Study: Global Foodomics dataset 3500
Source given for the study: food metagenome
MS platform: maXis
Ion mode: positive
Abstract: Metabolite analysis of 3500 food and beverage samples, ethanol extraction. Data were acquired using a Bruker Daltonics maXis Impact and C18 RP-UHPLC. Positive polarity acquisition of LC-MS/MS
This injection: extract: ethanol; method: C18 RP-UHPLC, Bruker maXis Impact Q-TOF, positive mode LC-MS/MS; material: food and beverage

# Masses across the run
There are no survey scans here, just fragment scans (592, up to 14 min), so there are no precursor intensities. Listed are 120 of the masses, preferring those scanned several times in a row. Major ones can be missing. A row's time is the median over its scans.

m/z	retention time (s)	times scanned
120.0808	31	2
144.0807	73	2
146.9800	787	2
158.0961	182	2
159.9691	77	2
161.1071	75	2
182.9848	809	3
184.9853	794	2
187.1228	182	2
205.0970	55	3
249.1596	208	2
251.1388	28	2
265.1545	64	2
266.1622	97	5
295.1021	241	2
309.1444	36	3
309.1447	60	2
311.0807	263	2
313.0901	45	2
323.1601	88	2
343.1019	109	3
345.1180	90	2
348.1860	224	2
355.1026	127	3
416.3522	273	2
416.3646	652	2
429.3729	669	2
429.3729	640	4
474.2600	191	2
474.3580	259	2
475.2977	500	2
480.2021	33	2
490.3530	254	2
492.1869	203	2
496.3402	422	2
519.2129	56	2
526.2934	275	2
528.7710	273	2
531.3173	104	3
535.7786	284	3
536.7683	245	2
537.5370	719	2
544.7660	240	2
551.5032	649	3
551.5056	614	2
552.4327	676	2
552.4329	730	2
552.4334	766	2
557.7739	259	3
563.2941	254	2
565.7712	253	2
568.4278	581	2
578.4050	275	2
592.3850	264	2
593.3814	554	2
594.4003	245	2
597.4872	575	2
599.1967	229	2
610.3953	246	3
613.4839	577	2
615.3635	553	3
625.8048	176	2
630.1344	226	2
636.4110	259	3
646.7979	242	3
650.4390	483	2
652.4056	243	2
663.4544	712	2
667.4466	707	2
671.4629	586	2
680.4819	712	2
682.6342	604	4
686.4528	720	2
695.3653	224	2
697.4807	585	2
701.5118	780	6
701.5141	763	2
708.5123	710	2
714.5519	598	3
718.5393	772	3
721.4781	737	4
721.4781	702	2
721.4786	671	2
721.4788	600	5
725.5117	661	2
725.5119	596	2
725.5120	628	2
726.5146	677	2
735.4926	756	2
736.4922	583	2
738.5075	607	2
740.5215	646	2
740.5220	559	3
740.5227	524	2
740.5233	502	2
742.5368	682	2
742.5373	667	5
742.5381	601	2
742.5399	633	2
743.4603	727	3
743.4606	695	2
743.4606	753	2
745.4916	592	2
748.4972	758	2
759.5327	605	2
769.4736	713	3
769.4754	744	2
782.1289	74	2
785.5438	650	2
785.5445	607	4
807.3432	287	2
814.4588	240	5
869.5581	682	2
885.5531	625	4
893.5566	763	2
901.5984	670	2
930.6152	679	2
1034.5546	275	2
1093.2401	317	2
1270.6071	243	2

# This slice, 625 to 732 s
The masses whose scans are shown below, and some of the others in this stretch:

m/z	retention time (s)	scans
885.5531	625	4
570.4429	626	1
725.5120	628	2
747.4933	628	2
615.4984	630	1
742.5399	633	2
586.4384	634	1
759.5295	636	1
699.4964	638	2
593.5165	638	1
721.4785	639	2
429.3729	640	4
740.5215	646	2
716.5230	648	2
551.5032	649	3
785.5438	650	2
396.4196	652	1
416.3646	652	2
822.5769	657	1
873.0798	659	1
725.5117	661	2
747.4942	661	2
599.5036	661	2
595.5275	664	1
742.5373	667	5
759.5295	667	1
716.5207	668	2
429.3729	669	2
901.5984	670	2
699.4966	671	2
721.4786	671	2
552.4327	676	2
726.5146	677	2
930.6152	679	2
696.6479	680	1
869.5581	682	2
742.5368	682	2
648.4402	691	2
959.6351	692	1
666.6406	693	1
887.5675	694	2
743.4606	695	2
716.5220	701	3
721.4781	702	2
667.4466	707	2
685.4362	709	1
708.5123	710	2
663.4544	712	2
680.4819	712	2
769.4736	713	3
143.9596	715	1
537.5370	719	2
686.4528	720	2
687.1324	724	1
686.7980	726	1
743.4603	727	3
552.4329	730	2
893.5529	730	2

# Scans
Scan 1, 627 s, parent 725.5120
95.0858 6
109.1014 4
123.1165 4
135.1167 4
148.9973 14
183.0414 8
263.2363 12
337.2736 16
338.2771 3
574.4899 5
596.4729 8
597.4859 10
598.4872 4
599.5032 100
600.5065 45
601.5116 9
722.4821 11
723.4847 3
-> C41H74O8P+; most likely C41H73O8P as [M+H]+. No structure assigned.
Peak assignments: 599.5032 = C39H67O4+; 337.2736 = C21H37O3+; 263.2363 = C18H31O+; 183.0414 = C5H12O5P+; 123.1165 = C9H15+; 109.1014 = C8H13+; 95.0858 = C7H11+

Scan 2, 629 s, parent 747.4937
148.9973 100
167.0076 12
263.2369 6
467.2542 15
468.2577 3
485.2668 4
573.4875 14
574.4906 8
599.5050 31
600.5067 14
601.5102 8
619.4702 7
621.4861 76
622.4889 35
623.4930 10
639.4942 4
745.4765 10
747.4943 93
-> Tentatively CCCCCC=CCC=CCCCCCCCC(=O)OCC(COP(=O)(O)OCC)OC(=O)CCCCCCCC=CCC=CCCCCC or a related isomer (C41H73O8P, [M+Na]+).
Peak assignments: 747.4943 = precursor; 639.4942 = C39H68NaO5+; 599.5050 = C39H67O4+; 263.2369 = C18H31O+; 167.0076 = C2H9NaO5P+; 148.9973 = C2H7NaO4P+

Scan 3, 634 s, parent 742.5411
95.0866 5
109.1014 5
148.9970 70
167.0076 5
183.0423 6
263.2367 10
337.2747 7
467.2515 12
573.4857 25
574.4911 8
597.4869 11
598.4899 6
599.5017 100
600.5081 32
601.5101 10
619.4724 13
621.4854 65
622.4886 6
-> Tentatively CCCCCC=CCC=CCCCCCCCC(=O)OCC(COP(=O)(O)OCC)OC(=O)CCCCCCCC=CCC=CCCCCC or a related isomer (C41H73O8P, [M+NH4]+).
Peak assignments: 621.4854 = C34H70O7P+; 619.4724 = C37H66NO4P+•; 599.5017 = C39H67O4+; 573.4857 = C37H65O4+; 337.2747 = C21H37O3+; 263.2367 = C18H31O+; 183.0423 = C5H12O5P+; 109.1014 = C8H13+

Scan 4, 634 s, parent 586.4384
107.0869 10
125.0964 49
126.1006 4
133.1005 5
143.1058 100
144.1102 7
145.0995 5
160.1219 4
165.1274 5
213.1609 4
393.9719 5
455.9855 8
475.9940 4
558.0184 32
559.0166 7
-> Fragments with one fitting formula: 133.1005 C10H13+, 125.0964 C8H13O+. Formula: undetermined. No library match.

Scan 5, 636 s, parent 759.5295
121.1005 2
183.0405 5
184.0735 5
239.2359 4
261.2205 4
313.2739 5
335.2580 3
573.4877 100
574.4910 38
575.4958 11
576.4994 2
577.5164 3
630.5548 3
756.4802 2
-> Tentative formulas, best first: C40H76N2O9P+ 0.08. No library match.

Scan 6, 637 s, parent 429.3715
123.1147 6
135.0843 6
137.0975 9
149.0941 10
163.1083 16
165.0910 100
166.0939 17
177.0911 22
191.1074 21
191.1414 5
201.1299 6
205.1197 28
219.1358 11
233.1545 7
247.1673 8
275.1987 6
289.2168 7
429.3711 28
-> Ion formula C29H49O2+; adduct and structure open. Class: Prenol lipids. A better scan would help confirm this.
Peak assignments: 429.3711 = precursor; 289.2168 = C19H29O2+; 233.1545 = C15H21O2+; 191.1074 = C12H15O2+; 177.0911 = C11H13O2+; 165.0910 = C10H13O2+

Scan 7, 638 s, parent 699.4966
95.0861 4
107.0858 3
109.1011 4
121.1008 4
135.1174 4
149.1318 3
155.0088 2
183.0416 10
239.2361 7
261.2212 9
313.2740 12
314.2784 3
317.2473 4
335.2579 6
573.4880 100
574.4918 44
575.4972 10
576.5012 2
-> Tentatively CCC=CCC=CCC=CCCCCCCCC(=O)OC(COC(=O)CCCCCCCCCCCCCCC)COP(=O)(O)OCC or a related isomer (C39H71O8P, [M+H]+).
Peak assignments: 573.4880 = C37H65O4+; 335.2579 = C21H35O3+; 317.2473 = C21H33O2+; 313.2740 = C19H37O3+; 261.2212 = C18H29O+; 239.2361 = C16H31O+; 183.0416 = C5H12O5P+; 95.0861 = C7H11+

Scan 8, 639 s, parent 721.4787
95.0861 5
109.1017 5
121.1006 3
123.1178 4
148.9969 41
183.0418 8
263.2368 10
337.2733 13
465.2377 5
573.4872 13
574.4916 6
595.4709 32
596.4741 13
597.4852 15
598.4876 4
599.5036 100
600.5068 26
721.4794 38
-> Ion formula probably C39H71NaO8P+.

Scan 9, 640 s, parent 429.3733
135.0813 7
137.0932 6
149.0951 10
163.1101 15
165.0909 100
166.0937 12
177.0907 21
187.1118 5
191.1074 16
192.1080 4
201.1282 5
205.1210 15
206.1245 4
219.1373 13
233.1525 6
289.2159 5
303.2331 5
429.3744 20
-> C29H49O2+; most likely C29H48O2 as [M+H]+. No structure assigned. Class: Prenol lipids.
Peak assignments: 429.3744 = precursor; 289.2159 = C19H29O2+; 233.1525 = C15H21O2+; 219.1373 = C14H19O2+; 201.1282 = C14H17O+; 191.1074 = C12H15O2+; 187.1118 = C13H15O+; 177.0907 = C11H13O2+; 165.0909 = C10H13O2+; 149.0951 = C10H13O+

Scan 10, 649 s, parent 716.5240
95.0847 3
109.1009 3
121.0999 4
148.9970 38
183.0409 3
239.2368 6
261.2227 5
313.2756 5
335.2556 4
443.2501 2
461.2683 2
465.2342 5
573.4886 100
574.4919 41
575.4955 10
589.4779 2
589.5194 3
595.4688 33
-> Tentatively CCC=CCC=CCC=CCCCCCCCC(=O)OC(COC(=O)CCCCCCCCCCCCCCC)COP(=O)(O)OCC or a related isomer (C39H71O8P, [M+NH4]+).
Peak assignments: 595.4688 = C32H68O7P+; 573.4886 = C37H65O4+; 239.2368 = C16H31O+

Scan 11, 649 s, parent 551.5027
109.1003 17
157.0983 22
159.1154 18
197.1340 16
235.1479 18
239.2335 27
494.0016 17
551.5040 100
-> Ion formula probably C35H67O4+.

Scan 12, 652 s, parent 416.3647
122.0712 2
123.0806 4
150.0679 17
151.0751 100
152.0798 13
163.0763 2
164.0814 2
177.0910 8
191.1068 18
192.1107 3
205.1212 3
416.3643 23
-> Tentative formulas, best first: C24H51NO2P+ 0.15. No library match.

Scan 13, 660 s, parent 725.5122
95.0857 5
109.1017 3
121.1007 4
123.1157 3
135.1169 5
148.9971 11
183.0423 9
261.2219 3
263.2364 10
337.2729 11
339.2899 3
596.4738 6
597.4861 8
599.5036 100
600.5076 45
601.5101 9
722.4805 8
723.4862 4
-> C41H74O8P+; most likely C41H73O8P as [M+H]+. No structure assigned.
Peak assignments: 599.5036 = C39H67O4+; 337.2729 = C21H37O3+; 263.2364 = C18H31O+; 183.0423 = C5H12O5P+; 135.1169 = C10H15+; 121.1007 = C9H13+; 95.0857 = C7H11+

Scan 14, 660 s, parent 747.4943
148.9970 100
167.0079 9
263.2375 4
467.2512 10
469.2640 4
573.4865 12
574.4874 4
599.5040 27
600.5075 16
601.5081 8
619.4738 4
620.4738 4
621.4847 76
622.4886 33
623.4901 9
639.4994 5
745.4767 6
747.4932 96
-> Tentatively CCCCCC=CCC=CCCCCCCCC(=O)OCC(COP(=O)(O)OCC)OC(=O)CCCCCCCC=CCC=CCCCCC or a related isomer (C41H73O8P, [M+Na]+).
Peak assignments: 747.4932 = precursor; 639.4994 = C41H67O5+; 599.5040 = C39H67O4+; 467.2512 = C23H41NaO6P+; 167.0079 = C2H9NaO5P+; 148.9970 = C2H7NaO4P+

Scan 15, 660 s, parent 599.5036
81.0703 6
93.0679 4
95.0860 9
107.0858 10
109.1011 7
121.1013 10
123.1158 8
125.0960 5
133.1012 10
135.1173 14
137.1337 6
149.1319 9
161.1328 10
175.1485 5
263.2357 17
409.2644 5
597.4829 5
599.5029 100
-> Ion formula probably C39H67O4+.
Peak assignments: 599.5029 = precursor; 263.2357 = C18H31O+; 175.1485 = C13H19+; 161.1328 = C12H17+; 149.1319 = C11H17+; 135.1173 = C10H15+; 133.1012 = C10H13+; 125.0960 = C8H13O+; 123.1158 = C9H15+; 121.1013 = C9H13+; 109.1011 = C8H13+; 107.0858 = C8H11+; 95.0860 = C7H11+; 81.0703 = C6H9+

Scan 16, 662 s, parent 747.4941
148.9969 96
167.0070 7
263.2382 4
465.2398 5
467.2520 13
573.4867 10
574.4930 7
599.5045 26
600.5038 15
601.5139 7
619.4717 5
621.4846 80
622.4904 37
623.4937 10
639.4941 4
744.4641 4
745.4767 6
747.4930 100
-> Tentatively CCCCCC=CCC=CCCCCCCCC(=O)OCC(COP(=O)(O)OCC)OC(=O)CCCCCCCC=CCC=CCCCCC or a related isomer (C41H73O8P, [M+Na]+).
Peak assignments: 747.4930 = precursor; 601.5139 = C37H70NaO4+; 599.5045 = C39H67O4+; 467.2520 = C23H41NaO6P+; 465.2398 = C25H38O6P+; 167.0070 = C2H9NaO5P+; 148.9969 = C2H7NaO4P+

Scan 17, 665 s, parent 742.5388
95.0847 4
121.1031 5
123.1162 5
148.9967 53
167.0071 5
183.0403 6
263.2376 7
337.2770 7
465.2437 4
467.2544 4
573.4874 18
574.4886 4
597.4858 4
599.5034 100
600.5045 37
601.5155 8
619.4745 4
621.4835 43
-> Tentatively CCCCCC=CCC=CCCCCCCCC(=O)OCC(COP(=O)(O)OCC)OC(=O)CCCCCCCC=CCC=CCCCCC or a related isomer (C41H73O8P, [M+NH4]+).
Peak assignments: 621.4835 = C34H70O7P+; 599.5034 = C39H67O4+; 573.4874 = C37H65O4+; 263.2376 = C18H31O+; 123.1162 = C9H15+; 95.0847 = C7H11+

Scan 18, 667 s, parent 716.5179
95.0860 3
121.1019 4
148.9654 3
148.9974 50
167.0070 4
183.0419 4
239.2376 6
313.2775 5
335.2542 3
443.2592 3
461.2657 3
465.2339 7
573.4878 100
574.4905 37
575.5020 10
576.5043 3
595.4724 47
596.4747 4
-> Ion formula probably C39H75NO8P+.
Peak assignments: 595.4724 = C35H66NO4P+•; 575.5020 = C37H67O4+; 573.4878 = C37H65O4+; 239.2376 = C16H31O+; 121.1019 = C9H13+

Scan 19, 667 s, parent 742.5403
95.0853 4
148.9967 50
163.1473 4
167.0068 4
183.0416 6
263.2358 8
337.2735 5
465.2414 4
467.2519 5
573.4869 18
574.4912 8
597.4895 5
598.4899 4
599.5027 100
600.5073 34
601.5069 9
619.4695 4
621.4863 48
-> Tentatively CCCCCC=CCC=CCCCCCCCC(=O)OCC(COP(=O)(O)OCC)OC(=O)CCCCCCCC=CCC=CCCCCC or a related isomer (C41H73O8P, [M+NH4]+).
Peak assignments: 621.4863 = C34H70O7P+; 619.4695 = C34H68O7P+; 599.5027 = C39H67O4+; 597.4895 = C39H65O4+; 573.4869 = C37H65O4+; 337.2735 = C21H37O3+; 263.2358 = C18H31O+; 183.0416 = C5H12O5P+; 163.1473 = C12H19+; 95.0853 = C7H11+

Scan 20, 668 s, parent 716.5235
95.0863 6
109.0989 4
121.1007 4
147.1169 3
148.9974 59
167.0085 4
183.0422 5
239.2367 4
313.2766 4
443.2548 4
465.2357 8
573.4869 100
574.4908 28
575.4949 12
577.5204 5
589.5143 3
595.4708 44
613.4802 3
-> Tentatively CCC=CCC=CCC=CCCCCCCCC(=O)OC(COC(=O)CCCCCCCCCCCCCCC)COP(=O)(O)OCC or a related isomer (C39H71O8P, [M+NH4]+).
Peak assignments: 595.4708 = C32H68O7P+; 577.5204 = C37H69O4+; 573.4869 = C37H65O4+; 443.2548 = C23H40O6P+; 239.2367 = C16H31O+; 183.0422 = C5H12O5P+; 121.1007 = C9H13+; 95.0863 = C7H11+

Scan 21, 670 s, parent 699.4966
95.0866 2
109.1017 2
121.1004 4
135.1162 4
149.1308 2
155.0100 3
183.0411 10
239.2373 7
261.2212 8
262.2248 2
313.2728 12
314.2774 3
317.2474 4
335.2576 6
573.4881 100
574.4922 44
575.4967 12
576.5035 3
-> Tentatively CCC=CCC=CCC=CCCCCCCCC(=O)OC(COC(=O)CCCCCCCCCCCCCCC)COP(=O)(O)OCC or a related isomer (C39H71O8P, [M+H]+). Class: Glycerophospholipids.
Peak assignments: 573.4881 = C37H65O4+; 335.2576 = C21H35O3+; 313.2728 = C19H37O3+; 261.2212 = C18H29O+; 239.2373 = C16H31O+; 183.0411 = C5H12O5P+

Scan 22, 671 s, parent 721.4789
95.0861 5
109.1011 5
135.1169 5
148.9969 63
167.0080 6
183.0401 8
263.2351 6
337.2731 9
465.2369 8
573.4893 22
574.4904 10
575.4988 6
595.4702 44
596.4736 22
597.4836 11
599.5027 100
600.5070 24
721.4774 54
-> C39H71NaO8P+; most likely C39H71O8P as [M+Na]+. No structure assigned.
Peak assignments: 721.4774 = precursor; 599.5027 = C37H68NaO4+; 597.4836 = C37H66NaO4+; 575.4988 = C35H68NaO4+; 573.4893 = C37H65O4+; 465.2369 = C23H39NaO6P+; 337.2731 = C21H37O3+; 263.2351 = C16H32NaO+; 167.0080 = C2H9NaO5P+; 148.9969 = C2H7NaO4P+; 135.1169 = C10H15+; 109.1011 = C8H13+; 95.0861 = C7H11+

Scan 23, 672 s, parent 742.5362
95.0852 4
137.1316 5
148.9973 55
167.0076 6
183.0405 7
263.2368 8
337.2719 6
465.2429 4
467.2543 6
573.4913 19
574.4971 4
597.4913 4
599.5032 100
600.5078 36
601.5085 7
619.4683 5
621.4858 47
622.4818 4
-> Tentatively CCCCCC=CCC=CCCCCCCCC(=O)OCC(COP(=O)(O)OCC)OC(=O)CCCCCCCC=CCC=CCCCCC or a related isomer (C41H73O8P, [M+NH4]+).
Peak assignments: 621.4858 = C34H70O7P+; 619.4683 = C34H68O7P+; 599.5032 = C39H67O4+; 573.4913 = C40H63NO+•; 337.2719 = C21H37O3+; 263.2368 = C18H31O+; 183.0405 = C5H12O5P+; 137.1316 = C10H17+; 95.0852 = C7H11+

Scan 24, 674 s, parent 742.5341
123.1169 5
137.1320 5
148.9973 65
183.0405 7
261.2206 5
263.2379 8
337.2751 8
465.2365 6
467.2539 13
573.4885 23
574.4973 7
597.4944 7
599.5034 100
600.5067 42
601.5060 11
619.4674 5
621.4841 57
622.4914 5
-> Tentatively CCCCCC=CCC=CCCCCCCCC(=O)OCC(COP(=O)(O)OCC)OC(=O)CCCCCCCC=CCC=CCCCCC or a related isomer (C41H73O8P, [M+NH4]+).
Peak assignments: 621.4841 = C34H70O7P+; 619.4674 = C34H68O7P+; 599.5034 = C39H67O4+; 573.4885 = C37H65O4+; 263.2379 = C18H31O+; 261.2206 = C18H29O+; 137.1320 = C10H17+; 123.1169 = C9H15+

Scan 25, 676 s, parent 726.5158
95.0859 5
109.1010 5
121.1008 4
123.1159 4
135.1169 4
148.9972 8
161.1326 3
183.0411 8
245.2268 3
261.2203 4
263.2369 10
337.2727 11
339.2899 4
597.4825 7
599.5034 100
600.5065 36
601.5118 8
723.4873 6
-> Tentatively CCC=CCC=CCC=CCCCCCC(=O)OC(COC(=O)CCCCCCCCCC=CCCCCCCCC)COP(=O)(O)OCC or a related isomer (C41H73O8P, [M+H]+). What was isolated is the M+1 isotope of that ion.

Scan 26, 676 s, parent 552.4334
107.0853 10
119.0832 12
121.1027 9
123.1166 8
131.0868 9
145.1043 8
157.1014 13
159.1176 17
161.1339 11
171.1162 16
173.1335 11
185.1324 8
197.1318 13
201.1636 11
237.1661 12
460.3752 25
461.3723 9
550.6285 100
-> Fragments with one fitting formula: 171.1162 C13H15+, 157.1014 C12H13+, 123.1166 C9H15+, 107.0853 C8H11+. Formula: undetermined. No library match.

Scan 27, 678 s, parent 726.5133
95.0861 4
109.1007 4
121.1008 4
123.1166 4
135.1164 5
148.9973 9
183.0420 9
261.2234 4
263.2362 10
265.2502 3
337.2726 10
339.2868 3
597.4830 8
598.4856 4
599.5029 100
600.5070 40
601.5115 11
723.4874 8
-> Ion formula probably C41H74O8P+. What was isolated is the M+1 isotope of that ion.

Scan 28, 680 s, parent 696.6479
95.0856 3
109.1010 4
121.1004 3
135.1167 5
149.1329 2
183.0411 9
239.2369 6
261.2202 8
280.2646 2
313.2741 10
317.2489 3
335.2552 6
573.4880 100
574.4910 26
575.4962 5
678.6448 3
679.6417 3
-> Ion formula probably C43H86NO5+. Some main peaks are unassigned, so the spectrum may be mixed.

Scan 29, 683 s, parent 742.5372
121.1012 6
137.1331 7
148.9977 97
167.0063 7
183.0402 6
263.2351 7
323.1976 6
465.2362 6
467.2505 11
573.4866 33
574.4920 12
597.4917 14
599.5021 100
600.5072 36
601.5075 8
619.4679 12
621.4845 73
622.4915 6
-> Tentatively CCCCCC=CCC=CCCCCCCCC(=O)OCC(COP(=O)(O)OCC)OC(=O)CCCCCCCC=CCC=CCCCCC or a related isomer (C41H73O8P, [M+NH4]+).
Peak assignments: 621.4845 = C34H70O7P+; 619.4679 = C34H68O7P+; 599.5021 = C39H67O4+; 573.4866 = C37H65O4+; 323.1976 = C15H32O5P+; 137.1331 = C10H17+; 121.1012 = C9H13+

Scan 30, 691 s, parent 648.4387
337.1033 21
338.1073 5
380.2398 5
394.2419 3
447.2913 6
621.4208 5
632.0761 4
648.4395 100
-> Ion formula probably C39H63NNaO3S+. A better scan would help confirm this.

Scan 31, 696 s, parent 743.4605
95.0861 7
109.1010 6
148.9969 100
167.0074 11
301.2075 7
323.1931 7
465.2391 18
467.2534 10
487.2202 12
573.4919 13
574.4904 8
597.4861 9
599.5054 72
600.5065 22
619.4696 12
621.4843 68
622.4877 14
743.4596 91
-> Fragments with one fitting formula: 109.1010 C8H13+, 95.0861 C7H11+. Formula: undetermined. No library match.

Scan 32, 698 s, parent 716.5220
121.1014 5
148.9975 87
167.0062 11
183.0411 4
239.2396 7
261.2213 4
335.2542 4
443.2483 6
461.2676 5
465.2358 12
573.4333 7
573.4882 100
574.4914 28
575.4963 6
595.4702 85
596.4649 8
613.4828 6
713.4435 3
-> Tentatively CCC=CCC=CCC=CCCCCCCCC(=O)OC(COC(=O)CCCCCCCCCCCCCCC)COP(=O)(O)OCC or a related isomer (C39H71O8P, [M+NH4]+).
Peak assignments: 613.4828 = C39H65O5+; 595.4702 = C32H68O7P+; 573.4882 = C37H65O4+; 461.2676 = C23H42O7P+; 261.2213 = C18H29O+; 183.0411 = C5H12O5P+; 121.1014 = C9H13+

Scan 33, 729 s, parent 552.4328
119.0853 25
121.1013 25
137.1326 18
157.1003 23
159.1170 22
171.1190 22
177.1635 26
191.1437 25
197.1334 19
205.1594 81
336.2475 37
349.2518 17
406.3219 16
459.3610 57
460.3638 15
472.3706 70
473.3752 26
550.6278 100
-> Fragments with one fitting formula: 159.1170 C12H15+, 157.1003 C12H13+, 137.1326 C10H17+, 121.1013 C9H13+, 119.0853 C9H11+. Formula: undetermined. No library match.

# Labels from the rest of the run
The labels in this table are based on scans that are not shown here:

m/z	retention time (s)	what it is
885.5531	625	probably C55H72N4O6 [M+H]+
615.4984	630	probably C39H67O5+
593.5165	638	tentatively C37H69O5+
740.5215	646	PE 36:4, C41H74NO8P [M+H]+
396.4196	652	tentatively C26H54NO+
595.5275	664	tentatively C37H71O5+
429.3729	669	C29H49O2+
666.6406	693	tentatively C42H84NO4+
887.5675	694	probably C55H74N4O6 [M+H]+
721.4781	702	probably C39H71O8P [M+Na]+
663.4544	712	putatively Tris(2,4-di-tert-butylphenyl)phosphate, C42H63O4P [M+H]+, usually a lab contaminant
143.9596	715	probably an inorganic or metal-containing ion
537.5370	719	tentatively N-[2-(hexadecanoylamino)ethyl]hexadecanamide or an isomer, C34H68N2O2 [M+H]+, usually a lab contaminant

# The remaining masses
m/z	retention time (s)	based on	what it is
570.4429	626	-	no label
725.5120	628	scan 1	probably C41H73O8P [M+H]+
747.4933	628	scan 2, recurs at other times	tentatively CCCCCC=CCC=CCCCCCCCC(=O)OCC(COP(=O)(O)OCC)OC(=O)CCCCCCCC=CCC=CCCCCC or an isomer, C41H73O8P [M+Na]+ (perhaps background, or a peak's tail)
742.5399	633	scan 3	tentatively CCCCCC=CCC=CCCCCCCCC(=O)OCC(COP(=O)(O)OCC)OC(=O)CCCCCCCC=CCC=CCCCCC or an isomer, C41H73O8P [M+NH4]+
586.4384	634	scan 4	no label
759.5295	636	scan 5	no label
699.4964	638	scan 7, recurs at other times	tentatively CCC=CCC=CCC=CCCCCCCCC(=O)OC(COC(=O)CCCCCCCCCCCCCCC)COP(=O)(O)OCC or an isomer, C39H71O8P [M+H]+ (perhaps background, or a peak's tail)
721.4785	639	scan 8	tentatively C39H71NaO8P+
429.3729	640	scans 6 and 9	probably C29H48O2 [M+H]+
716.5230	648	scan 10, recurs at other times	tentatively CCC=CCC=CCC=CCCCCCCCC(=O)OC(COC(=O)CCCCCCCCCCCCCCC)COP(=O)(O)OCC or an isomer, C39H71O8P [M+NH4]+ (perhaps background, or a peak's tail)
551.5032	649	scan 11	tentatively C35H67O4+
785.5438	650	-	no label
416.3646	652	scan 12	no label
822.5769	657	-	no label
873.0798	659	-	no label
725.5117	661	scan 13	probably C41H73O8P [M+H]+
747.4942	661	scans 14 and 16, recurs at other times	tentatively CCCCCC=CCC=CCCCCCCCC(=O)OCC(COP(=O)(O)OCC)OC(=O)CCCCCCCC=CCC=CCCCCC or an isomer, C41H73O8P [M+Na]+ (perhaps background, or a peak's tail)
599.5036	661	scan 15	tentatively C39H67O4+
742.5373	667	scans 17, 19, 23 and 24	tentatively CCCCCC=CCC=CCCCCCCCC(=O)OCC(COP(=O)(O)OCC)OC(=O)CCCCCCCC=CCC=CCCCCC or an isomer, C41H73O8P [M+NH4]+
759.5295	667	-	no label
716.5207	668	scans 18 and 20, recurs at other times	tentatively CCC=CCC=CCC=CCCCCCCCC(=O)OC(COC(=O)CCCCCCCCCCCCCCC)COP(=O)(O)OCC or an isomer, C39H71O8P [M+NH4]+ (perhaps background, or a peak's tail)
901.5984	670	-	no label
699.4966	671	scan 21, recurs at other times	tentatively CCC=CCC=CCC=CCCCCCCCC(=O)OC(COC(=O)CCCCCCCCCCCCCCC)COP(=O)(O)OCC or an isomer, C39H71O8P [M+H]+ (perhaps background, or a peak's tail)
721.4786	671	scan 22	probably C39H71O8P [M+Na]+
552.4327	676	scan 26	no label
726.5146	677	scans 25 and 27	perhaps an isotope peak of C41H74O8P+
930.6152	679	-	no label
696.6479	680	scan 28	tentatively C43H86NO5+ (the spectrum may be mixed)
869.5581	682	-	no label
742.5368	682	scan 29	tentatively CCCCCC=CCC=CCCCCCCCC(=O)OCC(COP(=O)(O)OCC)OC(=O)CCCCCCCC=CCC=CCCCCC or an isomer, C41H73O8P [M+NH4]+
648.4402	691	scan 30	tentatively C39H63NNaO3S+
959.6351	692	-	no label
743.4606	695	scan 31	no label
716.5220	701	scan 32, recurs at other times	tentatively CCC=CCC=CCC=CCCCCCCCC(=O)OC(COC(=O)CCCCCCCCCCCCCCC)COP(=O)(O)OCC or an isomer, C39H71O8P [M+NH4]+ (perhaps background, or a peak's tail)
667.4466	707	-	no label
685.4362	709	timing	probably [M+Na]+ of the molecule that gives 663.4544 (putatively Tris(2,4-di-tert-butylphenyl)phosphate), usually a lab contaminant
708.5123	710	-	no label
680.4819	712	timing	probably [M+NH4]+ of the molecule that gives 663.4544 (putatively Tris(2,4-di-tert-butylphenyl)phosphate), usually a lab contaminant
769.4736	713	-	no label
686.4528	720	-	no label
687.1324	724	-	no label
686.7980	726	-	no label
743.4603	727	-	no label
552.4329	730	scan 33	no label
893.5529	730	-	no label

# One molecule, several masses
- At 712 s, 3 masses probably come from one molecule, putatively Tris(2,4-di-tert-butylphenyl)phosphate (C42H63O4P), usually a lab contaminant: 663.4544 [M+H]+, 685.4362 [M+Na]+ and 680.4819 [M+NH4]+.